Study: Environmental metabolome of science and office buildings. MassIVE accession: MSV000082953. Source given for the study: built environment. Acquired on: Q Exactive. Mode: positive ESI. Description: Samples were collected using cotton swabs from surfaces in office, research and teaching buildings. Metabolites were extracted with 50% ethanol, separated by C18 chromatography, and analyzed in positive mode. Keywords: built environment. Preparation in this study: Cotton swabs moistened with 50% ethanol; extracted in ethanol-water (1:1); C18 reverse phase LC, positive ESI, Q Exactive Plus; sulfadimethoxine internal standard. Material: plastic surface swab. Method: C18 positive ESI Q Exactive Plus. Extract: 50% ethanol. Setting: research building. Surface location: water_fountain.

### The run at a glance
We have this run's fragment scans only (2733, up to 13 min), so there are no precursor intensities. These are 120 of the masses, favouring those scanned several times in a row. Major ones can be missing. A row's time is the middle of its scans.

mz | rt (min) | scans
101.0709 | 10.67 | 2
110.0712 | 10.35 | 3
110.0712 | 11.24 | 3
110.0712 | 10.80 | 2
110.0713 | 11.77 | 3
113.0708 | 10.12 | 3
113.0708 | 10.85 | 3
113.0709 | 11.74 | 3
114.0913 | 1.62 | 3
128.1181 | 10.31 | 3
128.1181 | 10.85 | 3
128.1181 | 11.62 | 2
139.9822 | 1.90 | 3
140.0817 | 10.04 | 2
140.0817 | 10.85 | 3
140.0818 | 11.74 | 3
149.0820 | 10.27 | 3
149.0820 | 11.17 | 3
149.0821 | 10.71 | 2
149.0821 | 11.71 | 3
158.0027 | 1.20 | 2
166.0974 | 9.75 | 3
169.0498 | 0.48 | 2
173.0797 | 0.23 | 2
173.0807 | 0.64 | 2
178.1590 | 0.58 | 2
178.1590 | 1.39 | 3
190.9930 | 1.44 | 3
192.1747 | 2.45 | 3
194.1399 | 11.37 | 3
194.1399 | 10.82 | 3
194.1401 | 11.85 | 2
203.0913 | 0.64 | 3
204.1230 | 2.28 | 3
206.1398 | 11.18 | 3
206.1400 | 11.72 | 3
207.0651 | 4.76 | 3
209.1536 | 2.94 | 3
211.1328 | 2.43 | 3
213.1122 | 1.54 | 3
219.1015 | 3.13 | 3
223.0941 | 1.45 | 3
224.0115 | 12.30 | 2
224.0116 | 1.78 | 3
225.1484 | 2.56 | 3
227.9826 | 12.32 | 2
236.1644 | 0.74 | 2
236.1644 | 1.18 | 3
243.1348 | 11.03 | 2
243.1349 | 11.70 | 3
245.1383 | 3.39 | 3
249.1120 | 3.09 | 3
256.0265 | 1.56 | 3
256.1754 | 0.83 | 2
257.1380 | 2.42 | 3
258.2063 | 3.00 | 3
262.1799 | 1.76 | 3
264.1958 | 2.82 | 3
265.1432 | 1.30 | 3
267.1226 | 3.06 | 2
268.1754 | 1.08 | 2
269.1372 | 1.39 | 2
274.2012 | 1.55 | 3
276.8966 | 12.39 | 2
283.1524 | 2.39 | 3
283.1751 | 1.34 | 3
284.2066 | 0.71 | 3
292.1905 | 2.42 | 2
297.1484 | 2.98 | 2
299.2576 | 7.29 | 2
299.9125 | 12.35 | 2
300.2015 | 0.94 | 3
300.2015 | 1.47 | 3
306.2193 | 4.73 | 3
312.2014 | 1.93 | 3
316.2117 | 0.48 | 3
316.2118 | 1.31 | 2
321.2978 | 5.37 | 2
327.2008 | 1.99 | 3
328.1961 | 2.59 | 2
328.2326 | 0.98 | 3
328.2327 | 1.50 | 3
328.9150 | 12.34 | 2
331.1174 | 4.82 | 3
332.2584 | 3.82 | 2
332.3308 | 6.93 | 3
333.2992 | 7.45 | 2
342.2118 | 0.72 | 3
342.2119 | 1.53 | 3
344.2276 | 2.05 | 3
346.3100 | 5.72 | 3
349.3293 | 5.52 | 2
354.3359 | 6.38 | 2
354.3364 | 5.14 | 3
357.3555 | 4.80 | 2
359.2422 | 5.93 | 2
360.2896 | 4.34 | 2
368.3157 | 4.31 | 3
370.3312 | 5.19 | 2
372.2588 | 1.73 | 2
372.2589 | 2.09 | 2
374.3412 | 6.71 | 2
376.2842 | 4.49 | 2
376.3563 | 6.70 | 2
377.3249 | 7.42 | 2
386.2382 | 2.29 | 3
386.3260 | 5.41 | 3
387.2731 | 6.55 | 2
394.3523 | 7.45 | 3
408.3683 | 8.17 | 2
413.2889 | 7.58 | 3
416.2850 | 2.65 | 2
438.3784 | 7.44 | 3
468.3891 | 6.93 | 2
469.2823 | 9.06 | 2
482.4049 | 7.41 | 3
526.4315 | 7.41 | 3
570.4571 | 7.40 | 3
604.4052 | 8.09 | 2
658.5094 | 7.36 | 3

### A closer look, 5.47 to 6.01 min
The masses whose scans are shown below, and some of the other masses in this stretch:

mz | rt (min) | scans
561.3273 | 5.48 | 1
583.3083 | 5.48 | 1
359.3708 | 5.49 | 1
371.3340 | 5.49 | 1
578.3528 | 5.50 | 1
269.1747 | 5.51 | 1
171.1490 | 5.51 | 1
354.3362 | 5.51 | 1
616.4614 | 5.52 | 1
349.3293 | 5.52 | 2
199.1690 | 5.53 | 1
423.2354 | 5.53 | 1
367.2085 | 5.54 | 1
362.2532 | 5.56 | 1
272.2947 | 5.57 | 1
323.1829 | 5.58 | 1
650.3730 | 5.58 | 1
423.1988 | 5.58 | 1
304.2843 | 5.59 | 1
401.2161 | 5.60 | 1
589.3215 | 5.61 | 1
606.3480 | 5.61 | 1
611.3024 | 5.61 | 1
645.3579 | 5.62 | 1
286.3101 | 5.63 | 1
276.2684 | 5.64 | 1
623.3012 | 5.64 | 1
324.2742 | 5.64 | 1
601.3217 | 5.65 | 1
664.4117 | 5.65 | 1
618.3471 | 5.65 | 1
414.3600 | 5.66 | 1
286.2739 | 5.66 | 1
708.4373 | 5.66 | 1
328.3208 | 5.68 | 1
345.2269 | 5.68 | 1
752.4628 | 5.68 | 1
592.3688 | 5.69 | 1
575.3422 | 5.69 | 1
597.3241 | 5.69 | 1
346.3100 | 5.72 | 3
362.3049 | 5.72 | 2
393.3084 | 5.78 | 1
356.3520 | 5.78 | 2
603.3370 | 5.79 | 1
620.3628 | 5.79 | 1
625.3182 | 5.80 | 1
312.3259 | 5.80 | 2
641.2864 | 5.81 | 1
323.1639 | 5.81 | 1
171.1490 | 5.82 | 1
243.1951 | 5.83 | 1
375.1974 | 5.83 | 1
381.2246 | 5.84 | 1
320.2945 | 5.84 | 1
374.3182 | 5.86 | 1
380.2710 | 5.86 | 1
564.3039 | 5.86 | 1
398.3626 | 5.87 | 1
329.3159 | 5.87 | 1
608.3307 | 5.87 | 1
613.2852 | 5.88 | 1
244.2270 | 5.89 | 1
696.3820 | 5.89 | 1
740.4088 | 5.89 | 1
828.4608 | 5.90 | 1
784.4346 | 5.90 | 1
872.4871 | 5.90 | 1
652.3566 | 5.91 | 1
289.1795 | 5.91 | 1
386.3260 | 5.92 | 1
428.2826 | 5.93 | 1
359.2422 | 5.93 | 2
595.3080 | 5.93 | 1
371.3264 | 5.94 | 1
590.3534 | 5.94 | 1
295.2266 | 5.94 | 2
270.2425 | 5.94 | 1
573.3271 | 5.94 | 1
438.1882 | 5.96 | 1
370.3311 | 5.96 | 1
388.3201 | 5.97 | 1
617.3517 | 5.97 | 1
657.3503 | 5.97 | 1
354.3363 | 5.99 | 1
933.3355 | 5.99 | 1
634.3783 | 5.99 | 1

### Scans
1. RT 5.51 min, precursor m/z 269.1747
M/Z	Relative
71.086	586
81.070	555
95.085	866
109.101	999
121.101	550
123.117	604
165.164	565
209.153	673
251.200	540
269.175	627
The ion is C15H25O4+.
Annotated peaks: 269.175 = C15H25O4+ precursor; 209.153 = C13H21O2+; 165.164 = C12H21+; 123.117 = C9H15+; 121.101 = C9H13+; 109.101 = C8H13+; 95.085 = C7H11+; 81.070 = C6H9+; 71.086 = C5H11+

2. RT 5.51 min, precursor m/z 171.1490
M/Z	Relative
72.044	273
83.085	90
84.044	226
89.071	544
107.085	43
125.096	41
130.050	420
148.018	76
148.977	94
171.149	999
Ion C9H19N2O+, likely [M+H]+ of C9H18N2O; structure open.
Structure candidates for C9H18N2O [M+H]+, most likely first: 3-Cyclohexyl-1,1-dimethylurea, CN(C)C(=O)NC1CCCCC1, p=14%; not listed, p=86%
Annotated peaks: 171.149 = C9H19N2O+ precursor; 125.096 = C8H13O+; 107.085 = C8H11+; 89.071 = C3H9N2O+; 84.044 = C4H6NO+; 83.085 = C6H11+; 72.044 = C3H6NO+

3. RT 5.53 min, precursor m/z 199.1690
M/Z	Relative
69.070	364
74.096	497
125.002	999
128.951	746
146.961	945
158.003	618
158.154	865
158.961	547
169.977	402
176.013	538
Ion C12H23O2+, likely [M+H]+ of C12H22O2; structure open. Some main peaks are unassigned, so the spectrum may be mixed.

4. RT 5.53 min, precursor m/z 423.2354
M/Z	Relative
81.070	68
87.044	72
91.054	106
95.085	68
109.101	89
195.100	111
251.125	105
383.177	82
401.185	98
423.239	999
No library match. Formula: undetermined. Small ions: 109.101 C8H13+, 95.085 C7H11+, 91.054 C7H7+, 87.044 C4H7O2+, 81.070 C6H9+. Commonly read as 91.054 (benzyl or tropylium), though other structures fit.

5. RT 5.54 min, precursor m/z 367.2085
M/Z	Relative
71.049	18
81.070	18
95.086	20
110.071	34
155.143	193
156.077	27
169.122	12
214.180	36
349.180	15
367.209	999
Ion C18H32NaO6+, likely [M+Na]+ of C18H32O6; structure open. This scan alone may not settle the call.
Annotated peaks: 367.209 = C18H32NaO6+ precursor; 169.122 = C10H17O2+; 155.143 = C10H19O+; 95.086 = C7H11+; 81.070 = C6H9+; 71.049 = C4H7O+

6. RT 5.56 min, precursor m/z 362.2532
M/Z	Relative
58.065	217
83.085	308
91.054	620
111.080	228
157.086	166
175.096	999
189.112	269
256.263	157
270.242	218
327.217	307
Appears at about the same time as scan 5, and together they fit one molecule, C18H32O6, as [M+Na]+ there and [M+NH4]+ here. So this ion is probably C18H36NO6+.
Annotated peaks: 327.217 = C18H31O5+; 270.242 = C16H32NO2+; 256.263 = C16H34NO+; 189.112 = C9H17O4+; 175.096 = C8H15O4+; 157.086 = C8H13O3+; 111.080 = C7H11O+; 91.054 = C7H7+; 83.085 = C6H11+

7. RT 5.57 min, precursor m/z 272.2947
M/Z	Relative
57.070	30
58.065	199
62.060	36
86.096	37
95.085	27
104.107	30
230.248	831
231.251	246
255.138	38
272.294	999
Ion C17H38NO+, likely [M]+ of C17H38NO; structure open.
Annotated peaks: 272.294 = C17H38NO+ precursor; 230.248 = C14H32NO+; 86.096 = C5H12N+; 62.060 = C2H8NO+; 58.065 = C3H8N+

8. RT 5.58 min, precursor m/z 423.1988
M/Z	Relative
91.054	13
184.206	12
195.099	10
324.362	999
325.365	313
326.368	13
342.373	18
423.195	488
Best ion formula, uncertain: C20H32NaO8+. This scan alone may not settle the call. Some main peaks are unassigned, so the spectrum may be mixed.

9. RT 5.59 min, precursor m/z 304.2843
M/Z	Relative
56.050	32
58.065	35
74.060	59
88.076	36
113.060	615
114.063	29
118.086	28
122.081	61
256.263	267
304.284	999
The ion is C17H38NO3+. Likely class: Organonitrogen compounds.
Annotated peaks: 304.284 = C17H38NO3+ precursor; 256.263 = C16H34NO+; 122.081 = C4H12NO3+; 118.086 = C5H12NO2+; 113.060 = C6H9O2+; 88.076 = C4H10NO+; 74.060 = C3H8NO+; 58.065 = C3H8N+; 56.050 = C3H6N+

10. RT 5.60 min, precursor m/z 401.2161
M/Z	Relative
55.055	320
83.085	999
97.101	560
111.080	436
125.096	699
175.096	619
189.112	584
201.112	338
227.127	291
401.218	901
Best ion formula, uncertain: C20H33O8+.
Annotated peaks: 401.218 = C20H33O8+ precursor; 227.127 = C12H19O4+; 201.112 = C10H17O4+; 189.112 = C9H17O4+; 175.096 = C8H15O4+; 125.096 = C8H13O+; 111.080 = C7H11O+; 97.101 = C7H13+; 83.085 = C6H11+; 55.055 = C4H7+

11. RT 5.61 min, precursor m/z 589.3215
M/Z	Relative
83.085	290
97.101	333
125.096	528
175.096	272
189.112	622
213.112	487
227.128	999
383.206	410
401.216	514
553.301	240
The ion is C29H49O12+.
Annotated peaks: 553.301 = C29H45O10+; 401.216 = C20H33O8+; 383.206 = C20H31O7+; 227.128 = C12H19O4+; 213.112 = C11H17O4+; 189.112 = C9H17O4+; 175.096 = C8H15O4+; 125.096 = C8H13O+; 97.101 = C7H13+; 83.085 = C6H11+

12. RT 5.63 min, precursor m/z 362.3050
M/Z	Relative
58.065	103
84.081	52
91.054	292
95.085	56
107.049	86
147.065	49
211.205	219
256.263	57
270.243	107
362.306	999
The ion is C23H40NO2+.
Annotated peaks: 362.306 = C23H40NO2+ precursor; 270.243 = C16H32NO2+; 256.263 = C16H34NO+; 211.205 = C14H27O+; 107.049 = C7H7O+; 95.085 = C7H11+; 91.054 = C7H7+; 84.081 = C5H10N+; 58.065 = C3H8N+

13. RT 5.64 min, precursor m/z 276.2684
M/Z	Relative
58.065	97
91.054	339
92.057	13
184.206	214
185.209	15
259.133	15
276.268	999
The ion is C19H34N+. Likely class: Benzene and substituted derivatives.
Annotated peaks: 276.268 = C19H34N+ precursor; 184.206 = C12H26N+; 91.054 = C7H7+; 58.065 = C3H8N+

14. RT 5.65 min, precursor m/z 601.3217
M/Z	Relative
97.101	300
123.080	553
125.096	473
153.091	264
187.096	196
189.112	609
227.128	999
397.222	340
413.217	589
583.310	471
Ion C30H49O12+, likely [M+H]+ of C30H48O12; structure open.
Annotated peaks: 583.310 = C30H47O11+; 413.217 = C21H33O8+; 397.222 = C21H33O7+; 227.128 = C12H19O4+; 189.112 = C9H17O4+; 187.096 = C9H15O4+; 153.091 = C9H13O2+; 125.096 = C8H13O+; 123.080 = C8H11O+; 97.101 = C7H13+

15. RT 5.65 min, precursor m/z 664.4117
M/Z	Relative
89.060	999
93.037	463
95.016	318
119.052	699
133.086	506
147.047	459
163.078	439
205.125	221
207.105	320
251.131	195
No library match. Formula: undetermined. Small ions: 133.086 C6H13O3+, 89.060 C4H9O2+. Commonly read as 133.086 (polyethylene glycol unit), 89.060 (polyethylene glycol unit), though other structures fit.

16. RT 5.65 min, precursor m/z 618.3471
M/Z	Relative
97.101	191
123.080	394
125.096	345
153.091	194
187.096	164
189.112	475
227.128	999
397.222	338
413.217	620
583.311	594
Appears at about the same time as scan 14, and together they fit one molecule, C30H48O12, as [M+H]+ there and [M+NH4]+ here. That would make the ion C30H52NO12+.
Annotated peaks: 583.311 = C30H47O11+; 413.217 = C21H33O8+; 397.222 = C21H33O7+; 227.128 = C12H19O4+; 189.112 = C9H17O4+; 187.096 = C9H15O4+; 153.091 = C9H13O2+; 125.096 = C8H13O+; 123.080 = C8H11O+; 97.101 = C7H13+

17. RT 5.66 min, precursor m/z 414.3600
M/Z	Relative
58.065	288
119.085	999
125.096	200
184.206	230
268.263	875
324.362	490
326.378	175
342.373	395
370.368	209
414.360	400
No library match. Formula: undetermined. Small ions: 125.096 C8H13O+, 119.085 C9H11+, 58.065 C3H8N+.

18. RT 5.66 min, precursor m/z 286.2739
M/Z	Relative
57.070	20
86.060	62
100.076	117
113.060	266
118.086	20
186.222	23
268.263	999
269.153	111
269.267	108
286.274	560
Ion C17H36NO2+, likely [M+H]+ of C17H35NO2; structure open.
Annotated peaks: 286.274 = C17H36NO2+ precursor; 268.263 = C17H34NO+; 113.060 = C6H9O2+; 100.076 = C5H10NO+; 86.060 = C4H8NO+

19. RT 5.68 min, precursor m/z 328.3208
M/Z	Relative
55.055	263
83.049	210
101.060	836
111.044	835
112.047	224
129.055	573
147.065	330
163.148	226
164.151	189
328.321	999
Best ion formula, uncertain: C20H42NO2+.

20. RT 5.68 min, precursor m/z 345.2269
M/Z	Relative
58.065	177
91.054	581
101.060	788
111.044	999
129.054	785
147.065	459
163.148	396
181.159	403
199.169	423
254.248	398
Ion C18H33O6+, likely [M+H]+ of C18H32O6; structure open.
Structure candidates for C18H32O6 [M+H]+, most likely first: O=C(O)CCCCCCCCCCCOC(=O)CCCCC(=O)O (in silico), p=12%; not listed, p=88%
Annotated peaks: 199.169 = C12H23O2+; 181.159 = C12H21O+; 163.148 = C12H19+; 147.065 = C6H11O4+; 129.054 = C6H9O3+; 111.044 = C6H7O2+; 101.060 = C5H9O2+; 91.054 = C7H7+

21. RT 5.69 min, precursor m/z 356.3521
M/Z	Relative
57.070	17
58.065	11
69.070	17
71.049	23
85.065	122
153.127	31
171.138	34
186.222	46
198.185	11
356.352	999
Best ion formula, uncertain: C22H46NO2+.
Annotated peaks: 356.352 = C22H46NO2+ precursor; 198.185 = C12H24NO+; 186.222 = C12H28N+; 171.138 = C10H19O2+; 153.127 = C10H17O+; 85.065 = C5H9O+; 71.049 = C4H7O+; 69.070 = C5H9+; 58.065 = C3H8N+; 57.070 = C4H9+

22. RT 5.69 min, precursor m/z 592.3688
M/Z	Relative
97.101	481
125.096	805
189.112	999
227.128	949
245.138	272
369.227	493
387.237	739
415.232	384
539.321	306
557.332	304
Ion C29H54NO11+, likely [M+NH4]+ of C29H50O11; structure open.
Annotated peaks: 557.332 = C29H49O10+; 539.321 = C29H47O9+; 415.232 = C21H35O8+; 387.237 = C20H35O7+; 369.227 = C20H33O6+; 245.138 = C12H21O5+; 227.128 = C12H19O4+; 189.112 = C9H17O4+; 125.096 = C8H13O+; 97.101 = C7H13+

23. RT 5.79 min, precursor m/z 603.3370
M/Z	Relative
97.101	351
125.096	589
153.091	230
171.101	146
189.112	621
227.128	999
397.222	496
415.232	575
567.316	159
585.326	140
The ion is C30H51O12+.
Annotated peaks: 585.326 = C30H49O11+; 567.316 = C30H47O10+; 415.232 = C21H35O8+; 397.222 = C21H33O7+; 227.128 = C12H19O4+; 189.112 = C9H17O4+; 171.101 = C9H15O3+; 153.091 = C9H13O2+; 125.096 = C8H13O+; 97.101 = C7H13+

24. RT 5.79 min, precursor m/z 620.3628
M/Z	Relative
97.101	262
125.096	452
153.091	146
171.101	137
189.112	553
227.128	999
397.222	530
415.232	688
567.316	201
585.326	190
Best ion formula, uncertain: C30H54NO12+.
Annotated peaks: 585.326 = C30H49O11+; 567.316 = C30H47O10+; 415.232 = C21H35O8+; 397.222 = C21H33O7+; 227.128 = C12H19O4+; 189.112 = C9H17O4+; 171.101 = C9H15O3+; 153.091 = C9H13O2+; 125.096 = C8H13O+; 97.101 = C7H13+

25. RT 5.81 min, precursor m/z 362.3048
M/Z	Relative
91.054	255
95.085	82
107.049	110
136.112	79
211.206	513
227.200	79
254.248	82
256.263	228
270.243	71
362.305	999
The ion is C23H40NO2+.
Annotated peaks: 362.305 = C23H40NO2+ precursor; 270.243 = C16H32NO2+; 256.263 = C16H34NO+; 254.248 = C16H32NO+; 227.200 = C14H27O2+; 211.206 = C14H27O+; 136.112 = C9H14N+; 107.049 = C7H7O+; 95.085 = C7H11+; 91.054 = C7H7+

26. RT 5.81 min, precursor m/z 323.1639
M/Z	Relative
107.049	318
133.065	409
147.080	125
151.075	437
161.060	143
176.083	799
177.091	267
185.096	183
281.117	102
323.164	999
Best ion formula, uncertain: C21H23O3+. This ion alone may not settle the call.
Annotated peaks: 323.164 = C21H23O3+ precursor; 281.117 = C18H17O3+; 185.096 = C13H13O+; 177.091 = C11H13O2+; 176.083 = C11H12O2+•; 161.060 = C10H9O2+; 151.075 = C9H11O2+; 147.080 = C10H11O+; 133.065 = C9H9O+; 107.049 = C7H7O+

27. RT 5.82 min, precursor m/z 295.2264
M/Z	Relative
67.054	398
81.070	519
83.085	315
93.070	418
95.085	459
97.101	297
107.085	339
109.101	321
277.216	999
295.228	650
The ion is C18H31O3+.
Annotated peaks: 295.228 = C18H31O3+ precursor; 277.216 = C18H29O2+; 109.101 = C8H13+; 107.085 = C8H11+; 97.101 = C7H13+; 95.085 = C7H11+; 93.070 = C7H9+; 83.085 = C6H11+; 81.070 = C6H9+; 67.054 = C5H7+

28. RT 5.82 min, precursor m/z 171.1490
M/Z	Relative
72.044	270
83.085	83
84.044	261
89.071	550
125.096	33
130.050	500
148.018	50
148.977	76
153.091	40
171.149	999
Ion C9H19N2O+, likely [M+H]+ of C9H18N2O; structure open.
Structure candidates for C9H18N2O [M+H]+, most likely first: 3-Cyclohexyl-1,1-dimethylurea, CN(C)C(=O)NC1CCCCC1, p=14%; not listed, p=86%
Annotated peaks: 171.149 = C9H19N2O+ precursor; 125.096 = C8H13O+; 89.071 = C3H9N2O+; 84.044 = C4H6NO+; 83.085 = C6H11+; 72.044 = C3H6NO+

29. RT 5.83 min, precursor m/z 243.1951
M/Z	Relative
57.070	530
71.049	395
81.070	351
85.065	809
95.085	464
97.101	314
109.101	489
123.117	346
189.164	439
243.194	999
Ion C14H27O3+, likely [M+H]+ of C14H26O3; structure open.
Structure candidates for C14H26O3 [M+H]+, most likely first: 10-keto myristic acid, CCCCC(=O)CCCCCCCCC(=O)O, p=11%; not listed, p=89%
Annotated peaks: 243.194 = C14H27O3+ precursor; 189.164 = C14H21+; 123.117 = C9H15+; 109.101 = C8H13+; 97.101 = C7H13+; 95.085 = C7H11+; 85.065 = C5H9O+; 81.070 = C6H9+; 71.049 = C4H7O+; 57.070 = C4H9+

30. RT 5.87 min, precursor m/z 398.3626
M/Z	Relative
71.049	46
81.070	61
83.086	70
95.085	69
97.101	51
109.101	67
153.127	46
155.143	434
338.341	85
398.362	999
C24H48NO3+ fits the precursor's mass; [M+H]+ of C24H47NO3. Structure not assigned.
Annotated peaks: 398.362 = C24H48NO3+ precursor; 338.341 = C22H44NO+; 155.143 = C10H19O+; 153.127 = C10H17O+; 109.101 = C8H13+; 97.101 = C7H13+; 95.085 = C7H11+; 83.086 = C6H11+; 81.070 = C6H9+; 71.049 = C4H7O+

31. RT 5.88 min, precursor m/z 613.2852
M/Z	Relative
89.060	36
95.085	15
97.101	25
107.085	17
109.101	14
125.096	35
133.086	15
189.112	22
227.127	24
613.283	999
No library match. Ranked ion formulas (unconfirmed): C30H45O13+, score 0.87. Top candidate: [M+H]+ of C30H44O13. Under C30H45O13+: assigned ions: 227.127 C12H19O4+, 189.112 C9H17O4+, 133.086 C6H13O3+, 125.096 C8H13O+, 109.101 C8H13+, 107.085 C8H11+, 97.101 C7H13+, 95.085 C7H11+, 89.060 C4H9O2+.

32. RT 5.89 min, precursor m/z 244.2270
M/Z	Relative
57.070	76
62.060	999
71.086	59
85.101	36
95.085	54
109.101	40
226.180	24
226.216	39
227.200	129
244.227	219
[M+H]+ of N-lauroylethanolamine (C14H29NO2); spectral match. CCCCCCCCCCCC(=O)NCCO In shorthand, NAE 12:0. The spectrum does not place double bonds or branches.
Annotated peaks: 244.227 = C14H30NO2+ precursor; 227.200 = C14H27O2+; 226.216 = C14H28NO+; 109.101 = C8H13+; 95.085 = C7H11+; 71.086 = C5H11+; 62.060 = C2H8NO+; 57.070 = C4H9+

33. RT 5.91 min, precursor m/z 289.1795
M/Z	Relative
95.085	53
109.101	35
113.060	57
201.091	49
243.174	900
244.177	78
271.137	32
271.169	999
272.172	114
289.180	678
Ion C18H25O3+, likely [M+H]+ of C18H24O3; structure open.
Annotated peaks: 289.180 = C18H25O3+ precursor; 271.169 = C18H23O2+; 243.174 = C17H23O+; 201.091 = C13H13O2+; 113.060 = C6H9O2+; 95.085 = C7H11+

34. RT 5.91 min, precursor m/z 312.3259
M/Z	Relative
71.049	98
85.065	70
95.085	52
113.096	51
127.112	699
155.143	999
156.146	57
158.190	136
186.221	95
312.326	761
The ion is C20H42NO+.
Annotated peaks: 312.326 = C20H42NO+ precursor; 186.221 = C12H28N+; 158.190 = C10H24N+; 155.143 = C10H19O+; 127.112 = C8H15O+; 113.096 = C7H13O+; 95.085 = C7H11+; 85.065 = C5H9O+; 71.049 = C4H7O+

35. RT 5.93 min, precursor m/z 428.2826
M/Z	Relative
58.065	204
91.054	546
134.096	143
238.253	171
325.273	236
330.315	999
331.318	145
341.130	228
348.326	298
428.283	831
Best ion formula, uncertain: C23H42NO4S+.
Annotated peaks: 428.283 = C23H42NO4S+ precursor; 348.326 = C23H42NO+; 330.315 = C23H40N+; 325.273 = C20H37O3+; 238.253 = C16H32N+; 134.096 = C9H12N+; 91.054 = C7H7+; 58.065 = C3H8N+

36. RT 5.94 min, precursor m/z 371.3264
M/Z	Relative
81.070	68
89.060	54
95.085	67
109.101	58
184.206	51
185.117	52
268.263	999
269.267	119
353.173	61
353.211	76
Formula C21H43N2O3, ion [M]+. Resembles Myristamidopropyl betaine (CCCCCCCCCCCCCC(=O)NCCC[N+](C)(C)CC(=O)O) but not peak for peak; possibly an isomer. Branching and double-bond position are not determined by this spectrum.
Annotated peaks: 268.263 = C17H34NO+; 109.101 = C8H13+; 95.085 = C7H11+; 81.070 = C6H9+

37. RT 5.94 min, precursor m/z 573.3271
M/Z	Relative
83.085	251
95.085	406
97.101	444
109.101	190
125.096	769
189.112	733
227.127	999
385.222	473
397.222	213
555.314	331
Precursor ion composition C29H49O11+; no structure assigned.
Annotated peaks: 555.314 = C29H47O10+; 397.222 = C21H33O7+; 385.222 = C20H33O7+; 227.127 = C12H19O4+; 189.112 = C9H17O4+; 125.096 = C8H13O+; 109.101 = C8H13+; 97.101 = C7H13+; 95.085 = C7H11+; 83.085 = C6H11+

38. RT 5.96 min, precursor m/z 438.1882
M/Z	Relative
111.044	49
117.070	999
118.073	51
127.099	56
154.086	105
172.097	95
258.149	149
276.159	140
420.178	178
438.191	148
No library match. Ranked ion formulas (unconfirmed): C20H28N3O8+, score 0.18; C23H29NNaO6+, score 0.16. Losses from the precursor: H2O to 420.178. Small ions: 172.097 C8H14NO3+, 154.086 C8H12NO2+, 117.070 C9H9+.

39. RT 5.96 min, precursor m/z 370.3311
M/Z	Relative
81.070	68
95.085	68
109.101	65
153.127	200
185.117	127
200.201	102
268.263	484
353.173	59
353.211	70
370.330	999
Best ion formula, uncertain: C22H44NO3+.
Annotated peaks: 370.330 = C22H44NO3+ precursor; 268.263 = C17H34NO+; 200.201 = C12H26NO+; 185.117 = C10H17O3+; 153.127 = C10H17O+; 109.101 = C8H13+; 95.085 = C7H11+; 81.070 = C6H9+

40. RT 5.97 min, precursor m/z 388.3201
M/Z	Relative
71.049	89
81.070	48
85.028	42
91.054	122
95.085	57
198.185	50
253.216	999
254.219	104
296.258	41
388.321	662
Ion C25H42NO2+, likely [M]+ of C25H42NO2; structure open.
Annotated peaks: 388.321 = C25H42NO2+ precursor; 296.258 = C18H34NO2+; 253.216 = C16H29O2+; 198.185 = C12H24NO+; 95.085 = C7H11+; 91.054 = C7H7+; 85.028 = C4H5O2+; 81.070 = C6H9+; 71.049 = C4H7O+

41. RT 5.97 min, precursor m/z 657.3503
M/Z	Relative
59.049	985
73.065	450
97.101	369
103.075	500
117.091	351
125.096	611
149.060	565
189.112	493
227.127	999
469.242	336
Ion C33H53O13+, likely [M+H]+ of C33H52O13; structure open.
Annotated peaks: 469.242 = C24H37O9+; 227.127 = C12H19O4+; 189.112 = C9H17O4+; 149.060 = C9H9O2+; 125.096 = C8H13O+; 117.091 = C6H13O2+; 103.075 = C5H11O2+; 97.101 = C7H13+; 73.065 = C4H9O+; 59.049 = C3H7O+

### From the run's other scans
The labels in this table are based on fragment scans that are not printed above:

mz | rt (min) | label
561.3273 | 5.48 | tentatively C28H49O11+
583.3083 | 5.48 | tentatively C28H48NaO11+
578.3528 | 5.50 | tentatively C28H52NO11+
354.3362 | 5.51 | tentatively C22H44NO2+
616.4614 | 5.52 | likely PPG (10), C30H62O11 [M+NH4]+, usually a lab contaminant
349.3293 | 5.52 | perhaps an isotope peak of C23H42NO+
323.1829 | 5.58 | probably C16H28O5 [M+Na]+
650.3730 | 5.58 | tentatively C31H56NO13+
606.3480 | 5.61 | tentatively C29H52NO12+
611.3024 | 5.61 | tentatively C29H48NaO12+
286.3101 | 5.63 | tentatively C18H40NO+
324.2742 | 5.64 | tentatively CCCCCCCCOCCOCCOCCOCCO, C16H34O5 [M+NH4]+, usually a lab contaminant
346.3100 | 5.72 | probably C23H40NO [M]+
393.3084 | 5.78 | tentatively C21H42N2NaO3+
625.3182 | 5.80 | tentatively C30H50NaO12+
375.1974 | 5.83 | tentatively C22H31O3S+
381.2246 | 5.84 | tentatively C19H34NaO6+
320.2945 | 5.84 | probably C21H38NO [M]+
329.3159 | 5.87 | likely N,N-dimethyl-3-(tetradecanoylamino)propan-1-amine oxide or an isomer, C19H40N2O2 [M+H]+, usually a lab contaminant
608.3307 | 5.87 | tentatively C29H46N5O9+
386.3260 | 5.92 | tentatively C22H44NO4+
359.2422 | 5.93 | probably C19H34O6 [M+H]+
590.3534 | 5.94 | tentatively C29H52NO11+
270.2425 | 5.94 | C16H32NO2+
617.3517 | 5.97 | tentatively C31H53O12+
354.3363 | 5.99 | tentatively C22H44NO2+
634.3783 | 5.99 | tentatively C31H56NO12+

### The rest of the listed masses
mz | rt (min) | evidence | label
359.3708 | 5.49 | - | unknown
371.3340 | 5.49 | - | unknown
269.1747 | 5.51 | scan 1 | C15H25O4+
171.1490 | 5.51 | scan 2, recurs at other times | probably C9H18N2O [M+H]+ (perhaps background, or a peak's tail)
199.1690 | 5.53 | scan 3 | probably C12H22O2 [M+H]+ (the spectrum may be mixed)
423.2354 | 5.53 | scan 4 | unknown
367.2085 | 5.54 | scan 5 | probably C18H32O6 [M+Na]+
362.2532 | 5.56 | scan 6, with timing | probably [M+NH4]+ of the molecule that gives 367.2085 (C18H32O6)
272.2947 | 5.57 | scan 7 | probably C17H38NO [M]+
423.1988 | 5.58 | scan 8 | tentatively C20H32NaO8+ (the spectrum may be mixed)
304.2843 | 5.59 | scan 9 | C17H38NO3+
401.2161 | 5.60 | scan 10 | tentatively C20H33O8+
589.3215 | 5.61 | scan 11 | C29H49O12+
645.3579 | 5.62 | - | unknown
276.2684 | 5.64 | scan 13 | C19H34N+
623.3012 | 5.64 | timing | probably [M+Na]+ of the molecule that gives 601.3217 (C30H48O12)
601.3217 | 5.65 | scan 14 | probably C30H48O12 [M+H]+
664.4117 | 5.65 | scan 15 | unknown
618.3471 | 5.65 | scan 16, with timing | probably [M+NH4]+ of the molecule that gives 601.3217 (C30H48O12)
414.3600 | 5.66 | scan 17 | unknown
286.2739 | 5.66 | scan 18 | probably C17H35NO2 [M+H]+
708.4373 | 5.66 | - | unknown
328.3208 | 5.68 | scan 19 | tentatively C20H42NO2+
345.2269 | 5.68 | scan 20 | probably C18H32O6 [M+H]+
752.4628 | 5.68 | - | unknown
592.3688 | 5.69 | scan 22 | probably C29H50O11 [M+NH4]+
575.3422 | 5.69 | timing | probably [M+H]+ of the molecule that gives 592.3688 (C29H50O11)
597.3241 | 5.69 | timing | probably [M+Na]+ of the molecule that gives 592.3688 (C29H50O11)
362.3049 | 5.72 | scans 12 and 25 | C23H40NO2+
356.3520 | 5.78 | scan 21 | tentatively C22H46NO2+
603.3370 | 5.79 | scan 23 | C30H51O12+
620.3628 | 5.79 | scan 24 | tentatively C30H54NO12+
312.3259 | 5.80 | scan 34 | C20H42NO+
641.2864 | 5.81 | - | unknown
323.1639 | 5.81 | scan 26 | tentatively C21H23O3+
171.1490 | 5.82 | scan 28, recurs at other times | probably C9H18N2O [M+H]+ (perhaps background, or a peak's tail)
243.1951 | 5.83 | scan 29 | probably C14H26O3 [M+H]+
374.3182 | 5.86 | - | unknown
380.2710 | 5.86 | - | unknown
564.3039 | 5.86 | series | probably a PEG-type polymer or detergent, in a series 44.026 Da apart in neutral mass
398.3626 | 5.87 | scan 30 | probably C24H47NO3 [M+H]+
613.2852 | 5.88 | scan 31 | unknown
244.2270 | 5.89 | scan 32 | putatively N-lauroylethanolamine or an isomer, C14H29NO2 [M+H]+
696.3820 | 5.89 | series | probably a PEG-type polymer or detergent, in a series 44.026 Da apart in neutral mass
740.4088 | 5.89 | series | probably a PEG-type polymer or detergent, in a series 44.026 Da apart in neutral mass
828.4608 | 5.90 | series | probably a PEG-type polymer or detergent, in a series 44.026 Da apart in neutral mass
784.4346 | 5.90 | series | probably a PEG-type polymer or detergent, in a series 44.026 Da apart in neutral mass
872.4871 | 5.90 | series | probably a PEG-type polymer or detergent, in a series 44.026 Da apart in neutral mass
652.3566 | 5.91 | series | probably a PEG-type polymer or detergent, in a series 44.026 Da apart in neutral mass
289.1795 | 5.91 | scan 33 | probably C18H24O3 [M+H]+
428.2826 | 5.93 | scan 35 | tentatively C23H42NO4S+
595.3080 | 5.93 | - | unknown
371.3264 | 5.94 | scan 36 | tentatively Myristamidopropyl betaine or an isomer, C21H43N2O3 [M]+, usually a lab contaminant
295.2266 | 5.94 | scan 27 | C18H31O3+
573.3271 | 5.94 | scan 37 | C29H49O11+
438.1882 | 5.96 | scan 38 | unknown
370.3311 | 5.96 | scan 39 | tentatively C22H44NO3+
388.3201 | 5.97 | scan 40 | probably C25H42NO2 [M]+
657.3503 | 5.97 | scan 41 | probably C33H52O13 [M+H]+
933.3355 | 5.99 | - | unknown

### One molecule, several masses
- At 5.54 min, 2 masses probably come from one molecule, C18H32O6: 367.2085 [M+Na]+ and 362.2532 [M+NH4]+.
- At 5.65 min, 3 masses probably come from one molecule, C30H48O12: 601.3217 [M+H]+, 623.3012 [M+Na]+ and 618.3471 [M+NH4]+.
- At 5.69 min, 3 masses probably come from one molecule, C29H50O11: 592.3688 [M+NH4]+, 575.3422 [M+H]+ and 597.3241 [M+Na]+.